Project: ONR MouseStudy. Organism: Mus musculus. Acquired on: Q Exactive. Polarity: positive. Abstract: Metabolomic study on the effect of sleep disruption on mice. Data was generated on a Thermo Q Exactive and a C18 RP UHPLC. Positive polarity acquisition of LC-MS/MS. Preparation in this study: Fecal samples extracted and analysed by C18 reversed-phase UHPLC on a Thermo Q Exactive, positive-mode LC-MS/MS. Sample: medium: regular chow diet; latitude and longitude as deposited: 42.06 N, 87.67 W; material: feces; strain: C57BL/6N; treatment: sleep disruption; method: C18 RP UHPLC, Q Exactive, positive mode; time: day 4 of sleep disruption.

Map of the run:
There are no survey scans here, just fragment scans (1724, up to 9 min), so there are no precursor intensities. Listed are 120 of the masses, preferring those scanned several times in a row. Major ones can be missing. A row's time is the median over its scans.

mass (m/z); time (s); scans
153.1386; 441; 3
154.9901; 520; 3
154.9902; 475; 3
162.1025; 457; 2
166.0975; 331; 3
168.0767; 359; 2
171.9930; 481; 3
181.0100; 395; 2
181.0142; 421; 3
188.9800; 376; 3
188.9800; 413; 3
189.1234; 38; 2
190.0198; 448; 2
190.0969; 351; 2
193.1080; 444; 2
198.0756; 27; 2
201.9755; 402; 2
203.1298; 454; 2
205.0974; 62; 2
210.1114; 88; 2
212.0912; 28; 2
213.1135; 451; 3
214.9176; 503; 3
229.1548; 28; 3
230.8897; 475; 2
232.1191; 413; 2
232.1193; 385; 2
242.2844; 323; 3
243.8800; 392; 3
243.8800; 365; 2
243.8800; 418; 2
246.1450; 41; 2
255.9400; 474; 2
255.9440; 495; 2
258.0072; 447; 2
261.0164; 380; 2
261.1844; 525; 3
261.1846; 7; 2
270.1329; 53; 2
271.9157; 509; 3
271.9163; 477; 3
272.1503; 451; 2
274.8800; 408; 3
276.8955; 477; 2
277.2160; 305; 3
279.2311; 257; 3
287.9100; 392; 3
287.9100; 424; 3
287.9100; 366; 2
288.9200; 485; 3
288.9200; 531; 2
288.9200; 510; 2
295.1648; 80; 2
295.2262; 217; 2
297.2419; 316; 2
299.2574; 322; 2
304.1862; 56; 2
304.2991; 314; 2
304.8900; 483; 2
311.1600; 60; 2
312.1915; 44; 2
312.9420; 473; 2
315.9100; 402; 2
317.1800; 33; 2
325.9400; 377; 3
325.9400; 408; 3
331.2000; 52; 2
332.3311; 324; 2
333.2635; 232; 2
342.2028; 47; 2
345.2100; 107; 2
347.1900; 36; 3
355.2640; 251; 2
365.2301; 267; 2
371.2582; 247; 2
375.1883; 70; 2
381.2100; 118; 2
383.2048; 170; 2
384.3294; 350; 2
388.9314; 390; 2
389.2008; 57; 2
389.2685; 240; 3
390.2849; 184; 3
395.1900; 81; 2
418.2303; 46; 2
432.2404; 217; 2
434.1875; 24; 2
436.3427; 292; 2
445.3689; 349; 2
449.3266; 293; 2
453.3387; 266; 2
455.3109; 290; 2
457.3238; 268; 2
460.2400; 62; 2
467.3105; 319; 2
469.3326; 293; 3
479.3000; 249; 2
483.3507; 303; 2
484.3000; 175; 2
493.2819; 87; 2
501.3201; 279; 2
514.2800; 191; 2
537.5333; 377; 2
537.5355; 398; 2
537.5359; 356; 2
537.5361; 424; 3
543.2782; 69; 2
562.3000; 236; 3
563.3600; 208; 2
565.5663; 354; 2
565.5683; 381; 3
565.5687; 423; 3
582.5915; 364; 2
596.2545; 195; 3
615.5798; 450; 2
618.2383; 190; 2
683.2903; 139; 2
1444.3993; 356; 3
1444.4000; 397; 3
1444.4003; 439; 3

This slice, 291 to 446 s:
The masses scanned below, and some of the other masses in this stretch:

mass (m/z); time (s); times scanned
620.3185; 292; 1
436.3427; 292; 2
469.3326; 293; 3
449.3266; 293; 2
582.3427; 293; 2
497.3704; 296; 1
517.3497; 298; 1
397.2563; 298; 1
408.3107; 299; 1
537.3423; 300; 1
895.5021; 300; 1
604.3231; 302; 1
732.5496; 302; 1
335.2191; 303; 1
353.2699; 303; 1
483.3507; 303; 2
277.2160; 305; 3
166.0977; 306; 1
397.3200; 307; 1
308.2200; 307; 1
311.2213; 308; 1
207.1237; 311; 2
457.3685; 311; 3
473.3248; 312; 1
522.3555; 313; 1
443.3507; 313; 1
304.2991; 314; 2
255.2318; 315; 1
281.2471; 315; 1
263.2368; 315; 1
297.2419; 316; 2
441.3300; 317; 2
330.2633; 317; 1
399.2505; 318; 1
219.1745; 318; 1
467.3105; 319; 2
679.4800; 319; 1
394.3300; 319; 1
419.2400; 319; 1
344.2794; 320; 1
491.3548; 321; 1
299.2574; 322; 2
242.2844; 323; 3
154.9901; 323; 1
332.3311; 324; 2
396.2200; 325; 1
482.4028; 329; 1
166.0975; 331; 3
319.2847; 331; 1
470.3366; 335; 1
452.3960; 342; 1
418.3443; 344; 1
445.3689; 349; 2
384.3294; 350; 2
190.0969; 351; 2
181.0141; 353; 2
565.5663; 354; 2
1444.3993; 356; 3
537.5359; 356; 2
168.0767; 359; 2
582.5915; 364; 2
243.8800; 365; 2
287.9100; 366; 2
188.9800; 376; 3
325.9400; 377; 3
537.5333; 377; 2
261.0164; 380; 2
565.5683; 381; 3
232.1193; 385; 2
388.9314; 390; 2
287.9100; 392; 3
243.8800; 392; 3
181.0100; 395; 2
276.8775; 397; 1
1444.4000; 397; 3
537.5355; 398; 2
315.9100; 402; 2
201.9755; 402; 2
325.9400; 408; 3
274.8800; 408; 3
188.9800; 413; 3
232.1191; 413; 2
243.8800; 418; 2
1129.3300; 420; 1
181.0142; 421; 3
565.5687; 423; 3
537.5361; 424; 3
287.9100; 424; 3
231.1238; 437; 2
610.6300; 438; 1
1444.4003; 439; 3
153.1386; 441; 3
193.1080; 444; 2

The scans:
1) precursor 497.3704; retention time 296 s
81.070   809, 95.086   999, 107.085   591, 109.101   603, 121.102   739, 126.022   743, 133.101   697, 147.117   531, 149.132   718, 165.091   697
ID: Small ions: 149.132 C11H17+, 147.117 C11H15+, 133.101 C10H13+, 121.102 C9H13+, 109.101 C8H13+, 107.085 C8H11+, 95.086 C7H11+, 81.070 C6H9+. Formula: undetermined. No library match.

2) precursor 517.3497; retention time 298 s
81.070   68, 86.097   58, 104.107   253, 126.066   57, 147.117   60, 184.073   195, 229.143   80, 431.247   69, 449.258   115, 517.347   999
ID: Small ions: 147.117 C11H15+, 104.107 C5H14NO+, 86.097 C5H12N+, 81.070 C6H9+. Formula: undetermined. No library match.

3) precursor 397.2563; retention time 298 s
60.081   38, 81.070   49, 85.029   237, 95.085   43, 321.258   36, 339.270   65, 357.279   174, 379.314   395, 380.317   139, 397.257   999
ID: Small ions: 95.085 C7H11+, 85.029 C4H5O2+, 81.070 C6H9+, 60.081 C3H10N+. Formula: undetermined. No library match.

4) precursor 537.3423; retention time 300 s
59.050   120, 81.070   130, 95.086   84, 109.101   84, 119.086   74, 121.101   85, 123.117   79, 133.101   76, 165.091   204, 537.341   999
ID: Formula candidates: C30H49O8+ 0.74. If right, neutral C30H48O8, [M+H]+. If C30H49O8+: assigned product ions: 165.091 C10H13O2+, 133.101 C10H13+, 123.117 C9H15+, 121.101 C9H13+, 119.086 C9H11+, 109.101 C8H13+, 95.086 C7H11+, 81.070 C6H9+, 59.050 C3H7O+. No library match.

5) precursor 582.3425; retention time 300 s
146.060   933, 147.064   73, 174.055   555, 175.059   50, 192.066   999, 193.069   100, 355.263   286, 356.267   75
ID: Ion C34H48NO7+, likely [M+H]+ of C34H47NO7; structure open. This scan alone may not settle the call.
Peak assignments: 355.263 C24H35O2+; 192.066 C10H10NO3+; 174.055 C10H8NO2+; 146.060 C9H8NO+
Chance of each structure for C34H47NO7 [M+H]+: CC(CCC(=O)O)C1CCC2C3C(O)CC4CC(OC(=O)CC5C(=O)Nc6ccccc65)CCC4(C)C3CC(O)C12C (in silico), p=0.15; something else, p=0.85

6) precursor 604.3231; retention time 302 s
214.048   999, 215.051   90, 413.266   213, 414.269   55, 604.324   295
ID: Best ion formula, uncertain: C34H47NNaO7+.
Peak assignments: 604.324 C34H47NNaO7+ (precursor); 214.048 C10H9NNaO3+
Chance of each structure for C34H47NO7 [M+Na]+: CC(CCC(=O)O)C1CCC2C3C(O)CC4CC(OC(=O)CC5C(=O)Nc6ccccc65)CCC4(C)C3CC(O)C12C (in silico), p=0.23; something else, p=0.77

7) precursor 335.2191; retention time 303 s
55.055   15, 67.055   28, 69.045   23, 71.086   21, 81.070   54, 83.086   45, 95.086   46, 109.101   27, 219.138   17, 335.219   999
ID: Best ion formula, uncertain: C20H31O4+. This scan alone may not settle the call.
Peak assignments: 335.219 C20H31O4+ (precursor); 219.138 C14H19O2+; 109.101 C8H13+; 95.086 C7H11+; 83.086 C6H11+; 81.070 C6H9+; 71.086 C5H11+; 67.055 C5H7+; 55.055 C4H7+

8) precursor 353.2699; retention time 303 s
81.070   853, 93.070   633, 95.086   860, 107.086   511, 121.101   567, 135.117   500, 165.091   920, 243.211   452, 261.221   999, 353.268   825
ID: Tentatively the lipid MG 18:3 (C21H36O4, [M+H]+).
Peak assignments: 353.268 C21H37O4+ (precursor); 261.221 C18H29O+ (loss of C3H8O3); 243.211 C18H27+; 165.091 C10H13O2+; 135.117 C10H15+; 121.101 C9H13+; 107.086 C8H11+; 95.086 C7H11+; 93.070 C7H9+; 81.070 C6H9+

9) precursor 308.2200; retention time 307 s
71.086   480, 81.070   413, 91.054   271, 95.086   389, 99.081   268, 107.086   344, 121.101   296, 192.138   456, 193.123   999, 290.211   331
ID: Precursor loses H2O to 290.211. Formula candidates: C18H30NO3+ 0.87. If C18H30NO3+: assigned ions: 290.211 C18H28NO2+, 193.123 C12H17O2+, 192.138 C12H18NO+, 121.101 C9H13+, 107.086 C8H11+, 99.081 C6H11O+, 95.086 C7H11+, 91.054 C7H7+, 81.070 C6H9+, 71.086 C5H11+. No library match.

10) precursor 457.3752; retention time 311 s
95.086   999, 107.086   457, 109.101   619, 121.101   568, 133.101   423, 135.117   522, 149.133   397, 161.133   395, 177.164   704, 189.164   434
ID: Small ions: 161.133 C12H17+, 149.133 C11H17+, 135.117 C10H15+, 133.101 C10H13+, 121.101 C9H13+, 109.101 C8H13+, 107.086 C8H11+, 95.086 C7H11+. Formula candidates: C24H49N4O4+ 0.20. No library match.

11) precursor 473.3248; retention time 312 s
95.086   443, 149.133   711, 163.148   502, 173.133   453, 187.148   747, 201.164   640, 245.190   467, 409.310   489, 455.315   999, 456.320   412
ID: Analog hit: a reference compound | C=C(C)C1CCC2(C(=O)O)CCC3(C)C(CCC4C5(C)CCC(=O)C(C)(C)C5C(O)CC43C)C12 | [M+H]+ | delta +1.9793 | +O -CH2. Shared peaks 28, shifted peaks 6. That gives C29H44O5 ([M+H]+). The link is tentative.
Peak assignments: 455.315 C29H43O4+ (loss of H2O); 409.310 C28H41O2+ (loss of CH2O2 + H2O); 201.164 C15H21+; 187.148 C14H19+; 173.133 C13H17+; 163.148 C12H19+; 149.133 C11H17+; 95.086 C7H11+

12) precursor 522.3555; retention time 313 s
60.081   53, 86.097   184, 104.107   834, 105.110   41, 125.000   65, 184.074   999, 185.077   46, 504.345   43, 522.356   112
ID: Lipid: LPC 18:1 (C26H52NO7P, [M+H]+).
Peak assignments: 522.356 C26H53NO7P+ (precursor); 504.345 C26H51NO6P+ (loss of H2O); 184.074 C5H15NO4P+; 125.000 C2H6O4P+; 104.107 C5H14NO+; 86.097 C5H12N+; 60.081 C3H10N+

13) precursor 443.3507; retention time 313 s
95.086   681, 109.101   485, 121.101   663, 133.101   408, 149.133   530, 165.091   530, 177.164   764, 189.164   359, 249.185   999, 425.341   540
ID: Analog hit: 24(S)-hydroxycholesterol | CC(C)C(O)CCC(C)C1CCC2C3CC=C4CC(O)CCC4(C)C3CCC12C | [M+H-H2O]+ | delta +58.0055 | +C2H2O2. 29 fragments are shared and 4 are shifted. That gives C29H47O3+. The link is tentative.
Peak assignments: 425.341 C29H45O2+ (loss of H2O); 249.185 C16H25O2+; 189.164 C14H21+; 177.164 C13H21+; 165.091 C10H13O2+; 149.133 C11H17+; 133.101 C10H13+; 121.101 C9H13+; 109.101 C8H13+; 95.086 C7H11+

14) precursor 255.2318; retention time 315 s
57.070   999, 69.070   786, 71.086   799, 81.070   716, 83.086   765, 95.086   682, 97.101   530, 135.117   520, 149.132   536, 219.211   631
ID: The ion is C16H31O2+. Class: Fatty Acyls.
Peak assignments: 219.211 C16H27+ (loss of 2 H2O); 135.117 C10H15+; 97.101 C7H13+; 95.086 C7H11+; 83.086 C6H11+; 81.070 C6H9+; 71.086 C5H11+; 69.070 C5H9+; 57.070 C4H9+

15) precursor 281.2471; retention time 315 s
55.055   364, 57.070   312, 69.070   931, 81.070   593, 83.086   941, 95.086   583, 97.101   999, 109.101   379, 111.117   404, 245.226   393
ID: The ion is C18H33O2+.
Peak assignments: 245.226 C18H29+ (loss of 2 H2O); 111.117 C8H15+; 109.101 C8H13+; 97.101 C7H13+; 95.086 C7H11+; 83.086 C6H11+; 81.070 C6H9+; 69.070 C5H9+; 57.070 C4H9+; 55.055 C4H7+

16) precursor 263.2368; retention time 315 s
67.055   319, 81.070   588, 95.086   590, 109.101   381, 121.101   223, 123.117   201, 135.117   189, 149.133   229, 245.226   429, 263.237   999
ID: The ion is C18H31O+. Class: Fatty Acyls.
Peak assignments: 263.237 C18H31O+ (precursor); 245.226 C18H29+ (loss of H2O); 149.133 C11H17+; 135.117 C10H15+; 123.117 C9H15+; 121.101 C9H13+; 109.101 C8H13+; 95.086 C7H11+; 81.070 C6H9+; 67.055 C5H7+

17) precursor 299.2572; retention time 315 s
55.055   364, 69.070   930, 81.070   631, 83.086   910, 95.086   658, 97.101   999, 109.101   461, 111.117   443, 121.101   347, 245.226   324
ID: The ion is C18H35O3+.
Peak assignments: 245.226 C18H29+ (loss of 3 H2O); 121.101 C9H13+; 111.117 C8H15+; 109.101 C8H13+; 97.101 C7H13+; 95.086 C7H11+; 83.086 C6H11+; 81.070 C6H9+; 69.070 C5H9+; 55.055 C4H7+

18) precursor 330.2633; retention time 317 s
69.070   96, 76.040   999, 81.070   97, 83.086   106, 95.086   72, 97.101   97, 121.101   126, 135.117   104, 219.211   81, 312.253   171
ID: 3-hydroxyhexadecanoyl glycine, C18H35NO4, [M+H]+, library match (level 2). SMILES CCCCCCCCCCCCCC(O)CC(=O)NCC(=O)O Branching and double-bond position are not determined by this spectrum.
Peak assignments: 312.253 C18H34NO3+ (loss of H2O); 219.211 C16H27+; 135.117 C10H15+; 121.101 C9H13+; 97.101 C7H13+; 95.086 C7H11+; 83.086 C6H11+; 81.070 C6H9+; 76.040 C2H6NO2+; 69.070 C5H9+

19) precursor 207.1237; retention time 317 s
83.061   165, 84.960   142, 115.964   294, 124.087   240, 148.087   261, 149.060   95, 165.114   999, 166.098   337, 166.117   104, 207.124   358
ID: The ion is C10H15N4O+.
Peak assignments: 207.124 C10H15N4O+ (precursor); 166.098 C8H12N3O+ (loss of C2H3N); 165.114 C8H13N4+ (loss of C2H2O); 148.087 C8H10N3+ (loss of C2H5NO); 124.087 C6H10N3+ (loss of C4H5NO); 83.061 C4H7N2+

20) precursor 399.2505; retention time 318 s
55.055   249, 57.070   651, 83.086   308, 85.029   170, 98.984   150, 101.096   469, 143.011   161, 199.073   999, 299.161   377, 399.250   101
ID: Best structure, with high confidence: Tri(butoxyethyl)phosphate, CCCCOCCOP(=O)(OCCOCCCC)OCCOCCCC (C18H39O7P, [M+H]+).
Peak assignments: 399.250 C18H40O7P+ (precursor); 299.161 C12H28O6P+ (piece *OP(=O)(OCCOCCCC)OCCOCCCC); 199.073 C6H16O5P+; 143.011 C2H8O5P+; 101.096 C6H13O+ (piece *CCOCCCC); 98.984 H4O4P+; 85.029 C4H5O2+; 83.086 C6H11+; 57.070 C4H9+ (piece *CCCC); 55.055 C4H7+
Chance of each structure for C18H39O7P [M+H]+: Tri(butoxyethyl)phosphate, CCCCOCCOP(=O)(OCCOCCCC)OCCOCCCC, p=0.96; something else, p=0.04

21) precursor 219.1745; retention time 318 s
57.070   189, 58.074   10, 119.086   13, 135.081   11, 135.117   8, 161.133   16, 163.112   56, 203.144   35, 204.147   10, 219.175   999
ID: The ion is C15H23O+.
Peak assignments: 219.175 C15H23O+ (precursor); 203.144 C14H19O+ (loss of CH4); 163.112 C11H15O+ (loss of C4H8); 161.133 C12H17+ (loss of C3H6O); 135.117 C10H15+ (loss of C5H8O); 135.081 C9H11O+ (loss of C6H12); 119.086 C9H11+; 57.070 C4H9+

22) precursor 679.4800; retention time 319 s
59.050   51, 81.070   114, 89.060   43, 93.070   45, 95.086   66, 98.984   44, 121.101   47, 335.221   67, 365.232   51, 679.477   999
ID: Small ions: 121.101 C9H13+, 95.086 C7H11+, 93.070 C7H9+, 89.060 C4H9O2+, 81.070 C6H9+, 59.050 C3H7O+. Formula: undetermined. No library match.

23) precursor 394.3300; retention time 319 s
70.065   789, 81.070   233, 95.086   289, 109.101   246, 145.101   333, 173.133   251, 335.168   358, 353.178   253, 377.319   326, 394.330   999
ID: Tentatively the lipid FA 19:2 amide of valine (C24H43NO3, [M+H]+).
Peak assignments: 394.330 C24H44NO3+ (precursor); 173.133 C13H17+; 145.101 C11H13+; 109.101 C8H13+; 95.086 C7H11+; 81.070 C6H9+; 70.065 C4H8N+

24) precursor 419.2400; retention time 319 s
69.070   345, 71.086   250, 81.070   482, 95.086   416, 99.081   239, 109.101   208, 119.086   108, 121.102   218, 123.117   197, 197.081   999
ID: Ion C24H35O6+, likely [M+H]+ of C24H34O6; structure open.
Peak assignments: 197.081 C10H13O4+; 123.117 C9H15+; 121.102 C9H13+; 119.086 C9H11+; 109.101 C8H13+; 99.081 C6H11O+; 95.086 C7H11+; 81.070 C6H9+; 71.086 C5H11+; 69.070 C5H9+

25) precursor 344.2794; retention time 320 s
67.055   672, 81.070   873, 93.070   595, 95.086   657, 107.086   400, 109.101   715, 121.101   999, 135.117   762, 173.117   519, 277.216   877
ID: The ion is C19H38NO4+.
Peak assignments: 277.216 C18H29O2+; 173.117 C9H17O3+; 135.117 C10H15+; 121.101 C9H13+; 109.101 C8H13+; 107.086 C8H11+; 95.086 C7H11+; 93.070 C7H9+; 81.070 C6H9+; 67.055 C5H7+

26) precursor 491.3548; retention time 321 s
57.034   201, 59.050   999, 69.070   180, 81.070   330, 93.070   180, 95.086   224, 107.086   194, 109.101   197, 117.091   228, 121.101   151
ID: Small ions: 121.101 C9H13+, 109.101 C8H13+, 107.086 C8H11+, 95.086 C7H11+, 93.070 C7H9+, 81.070 C6H9+, 69.070 C5H9+, 59.050 C3H7O+, 57.034 C3H5O+. Formula candidates: C30H51O3S+ 0.21; C33H47O3+ 0.09. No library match.

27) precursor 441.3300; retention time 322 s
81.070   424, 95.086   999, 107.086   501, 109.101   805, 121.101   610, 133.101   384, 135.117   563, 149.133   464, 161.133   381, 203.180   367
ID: Small ions: 161.133 C12H17+, 149.133 C11H17+, 135.117 C10H15+, 133.101 C10H13+, 121.101 C9H13+, 109.101 C8H13+, 107.086 C8H11+, 95.086 C7H11+, 81.070 C6H9+. Formula candidates: C24H45N2O5+ 0.14. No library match.

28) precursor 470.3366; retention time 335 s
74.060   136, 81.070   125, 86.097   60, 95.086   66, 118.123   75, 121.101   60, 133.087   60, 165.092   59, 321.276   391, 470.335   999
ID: Small ions: 121.101 C9H13+, 118.123 C6H16NO+, 95.086 C7H11+, 86.097 C5H12N+, 81.070 C6H9+, 74.060 C3H8NO+. Formula: undetermined. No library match.

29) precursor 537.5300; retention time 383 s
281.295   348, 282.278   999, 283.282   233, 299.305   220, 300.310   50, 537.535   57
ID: [M+H]+ of C34H68N2O2; a weak lead is N-[2-(hexadecanoylamino)ethyl]hexadecanamide, CCCCCCCCCCCCCCCC(=O)NCCNC(=O)CCCCCCCCCCCCCCC or something close to it.
Peak assignments: 537.535 C34H69N2O2+ (precursor); 299.305 C18H39N2O+; 282.278 C18H36NO+; 281.295 C18H37N2+

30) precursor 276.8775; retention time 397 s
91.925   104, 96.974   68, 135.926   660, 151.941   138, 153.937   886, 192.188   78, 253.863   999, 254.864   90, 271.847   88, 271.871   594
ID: Reads as inorganic or metal-containing ion.

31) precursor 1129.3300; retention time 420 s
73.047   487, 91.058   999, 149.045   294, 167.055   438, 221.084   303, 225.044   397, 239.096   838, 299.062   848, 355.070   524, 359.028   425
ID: Reads as siloxane background ion.

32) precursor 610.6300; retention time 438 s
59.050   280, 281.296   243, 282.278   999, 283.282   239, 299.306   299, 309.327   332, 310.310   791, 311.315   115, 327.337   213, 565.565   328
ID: Small ions: 59.050 C3H7O+. Formula: undetermined. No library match.

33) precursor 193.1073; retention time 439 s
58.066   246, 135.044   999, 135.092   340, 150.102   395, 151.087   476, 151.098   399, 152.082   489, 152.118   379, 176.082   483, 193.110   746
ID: Best ion formula, uncertain: C9H13N4O+. Another ion of the same compound would help confirm this.
Peak assignments: 193.110 C9H13N4O+ (precursor); 176.082 C9H10N3O+ (loss of NH3); 152.082 C7H10N3O+ (loss of C2H3N); 151.098 C7H11N4+ (loss of C2H2O); 151.087 C8H11N2O+ (loss of CH2N2); 150.102 C8H12N3+ (loss of HNCO); 135.092 C8H11N2+ (loss of CH2N2O); 58.066 C3H8N+

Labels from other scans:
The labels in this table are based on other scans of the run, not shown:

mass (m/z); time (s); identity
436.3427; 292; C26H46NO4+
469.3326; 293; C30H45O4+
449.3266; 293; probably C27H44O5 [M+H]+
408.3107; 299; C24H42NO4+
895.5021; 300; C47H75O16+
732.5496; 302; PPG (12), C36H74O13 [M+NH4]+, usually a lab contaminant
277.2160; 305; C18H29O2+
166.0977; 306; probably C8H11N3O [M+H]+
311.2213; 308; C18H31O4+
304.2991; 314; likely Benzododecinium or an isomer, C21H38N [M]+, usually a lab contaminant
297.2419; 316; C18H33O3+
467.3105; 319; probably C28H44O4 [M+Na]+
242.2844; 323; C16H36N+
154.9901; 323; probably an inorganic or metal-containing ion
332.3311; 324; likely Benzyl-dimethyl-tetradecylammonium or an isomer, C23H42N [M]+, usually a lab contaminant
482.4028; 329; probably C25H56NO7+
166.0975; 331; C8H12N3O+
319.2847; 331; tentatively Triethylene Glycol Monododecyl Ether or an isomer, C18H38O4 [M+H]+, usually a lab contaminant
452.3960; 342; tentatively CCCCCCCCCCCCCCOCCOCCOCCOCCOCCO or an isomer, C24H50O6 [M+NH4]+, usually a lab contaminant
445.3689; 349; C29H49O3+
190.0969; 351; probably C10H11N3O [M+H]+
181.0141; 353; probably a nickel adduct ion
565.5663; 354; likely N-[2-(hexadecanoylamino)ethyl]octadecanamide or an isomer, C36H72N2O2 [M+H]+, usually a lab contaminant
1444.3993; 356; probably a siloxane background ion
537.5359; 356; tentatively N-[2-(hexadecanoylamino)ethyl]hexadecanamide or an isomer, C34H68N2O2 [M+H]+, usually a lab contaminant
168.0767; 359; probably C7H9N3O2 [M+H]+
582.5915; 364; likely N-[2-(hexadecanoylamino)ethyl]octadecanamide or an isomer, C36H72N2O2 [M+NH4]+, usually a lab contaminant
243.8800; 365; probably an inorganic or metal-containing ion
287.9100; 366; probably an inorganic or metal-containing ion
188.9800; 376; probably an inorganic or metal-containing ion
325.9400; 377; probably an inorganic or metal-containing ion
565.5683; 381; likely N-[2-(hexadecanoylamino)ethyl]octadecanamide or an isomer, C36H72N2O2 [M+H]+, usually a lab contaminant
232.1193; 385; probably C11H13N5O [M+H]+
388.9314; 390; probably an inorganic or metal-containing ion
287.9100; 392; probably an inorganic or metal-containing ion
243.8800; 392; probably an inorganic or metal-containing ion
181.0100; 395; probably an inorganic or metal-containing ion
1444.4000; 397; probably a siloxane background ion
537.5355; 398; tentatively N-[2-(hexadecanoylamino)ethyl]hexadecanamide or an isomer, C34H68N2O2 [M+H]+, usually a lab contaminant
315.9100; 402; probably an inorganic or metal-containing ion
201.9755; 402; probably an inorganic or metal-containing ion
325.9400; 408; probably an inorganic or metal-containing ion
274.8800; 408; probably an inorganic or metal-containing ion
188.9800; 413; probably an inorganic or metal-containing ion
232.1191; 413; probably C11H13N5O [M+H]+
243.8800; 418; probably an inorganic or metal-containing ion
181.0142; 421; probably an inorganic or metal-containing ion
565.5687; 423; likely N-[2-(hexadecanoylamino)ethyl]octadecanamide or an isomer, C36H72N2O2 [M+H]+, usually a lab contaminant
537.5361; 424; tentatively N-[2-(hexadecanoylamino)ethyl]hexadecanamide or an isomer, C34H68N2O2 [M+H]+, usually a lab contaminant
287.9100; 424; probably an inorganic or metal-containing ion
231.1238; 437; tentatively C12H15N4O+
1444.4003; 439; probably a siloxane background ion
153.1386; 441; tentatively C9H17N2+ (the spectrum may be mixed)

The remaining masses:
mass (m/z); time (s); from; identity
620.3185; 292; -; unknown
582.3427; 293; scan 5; probably C34H47NO7 [M+H]+
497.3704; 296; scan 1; unknown
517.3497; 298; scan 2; unknown
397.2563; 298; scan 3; unknown
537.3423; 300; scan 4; unknown
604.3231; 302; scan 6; tentatively C34H47NNaO7+
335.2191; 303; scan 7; tentatively C20H31O4+
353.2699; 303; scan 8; tentatively MG 18:3, C21H36O4 [M+H]+
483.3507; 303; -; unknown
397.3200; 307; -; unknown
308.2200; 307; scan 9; unknown
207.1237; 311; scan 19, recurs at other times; C10H15N4O+ (perhaps background, or a peak's tail)
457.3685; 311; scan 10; unknown
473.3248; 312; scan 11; probably C29H44O5 [M+H]+
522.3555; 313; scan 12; LPC 18:1, C26H52NO7P [M+H]+
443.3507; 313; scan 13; C29H47O3+
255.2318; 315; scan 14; C16H31O2+
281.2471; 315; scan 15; C18H33O2+
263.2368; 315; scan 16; C18H31O+
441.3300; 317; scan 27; unknown
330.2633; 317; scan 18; putatively 3-hydroxyhexadecanoyl glycine or an isomer, C18H35NO4 [M+H]+
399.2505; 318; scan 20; Tri(butoxyethyl)phosphate, C18H39O7P [M+H]+, usually a lab contaminant
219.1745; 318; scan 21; C15H23O+
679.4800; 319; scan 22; unknown
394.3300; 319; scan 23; tentatively FA 19:2 amide of valine, C24H43NO3 [M+H]+
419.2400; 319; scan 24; probably C24H34O6 [M+H]+
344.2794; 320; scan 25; C19H38NO4+
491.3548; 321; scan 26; unknown
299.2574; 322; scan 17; C18H35O3+
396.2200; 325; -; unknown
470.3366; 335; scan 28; unknown
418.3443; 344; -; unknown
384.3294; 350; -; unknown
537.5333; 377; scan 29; tentatively N-[2-(hexadecanoylamino)ethyl]hexadecanamide or an isomer, C34H68N2O2 [M+H]+, usually a lab contaminant
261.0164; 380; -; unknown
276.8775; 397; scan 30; probably an inorganic or metal-containing ion
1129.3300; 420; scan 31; probably a siloxane background ion
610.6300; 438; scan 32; unknown
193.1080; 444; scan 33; tentatively C9H13N4O+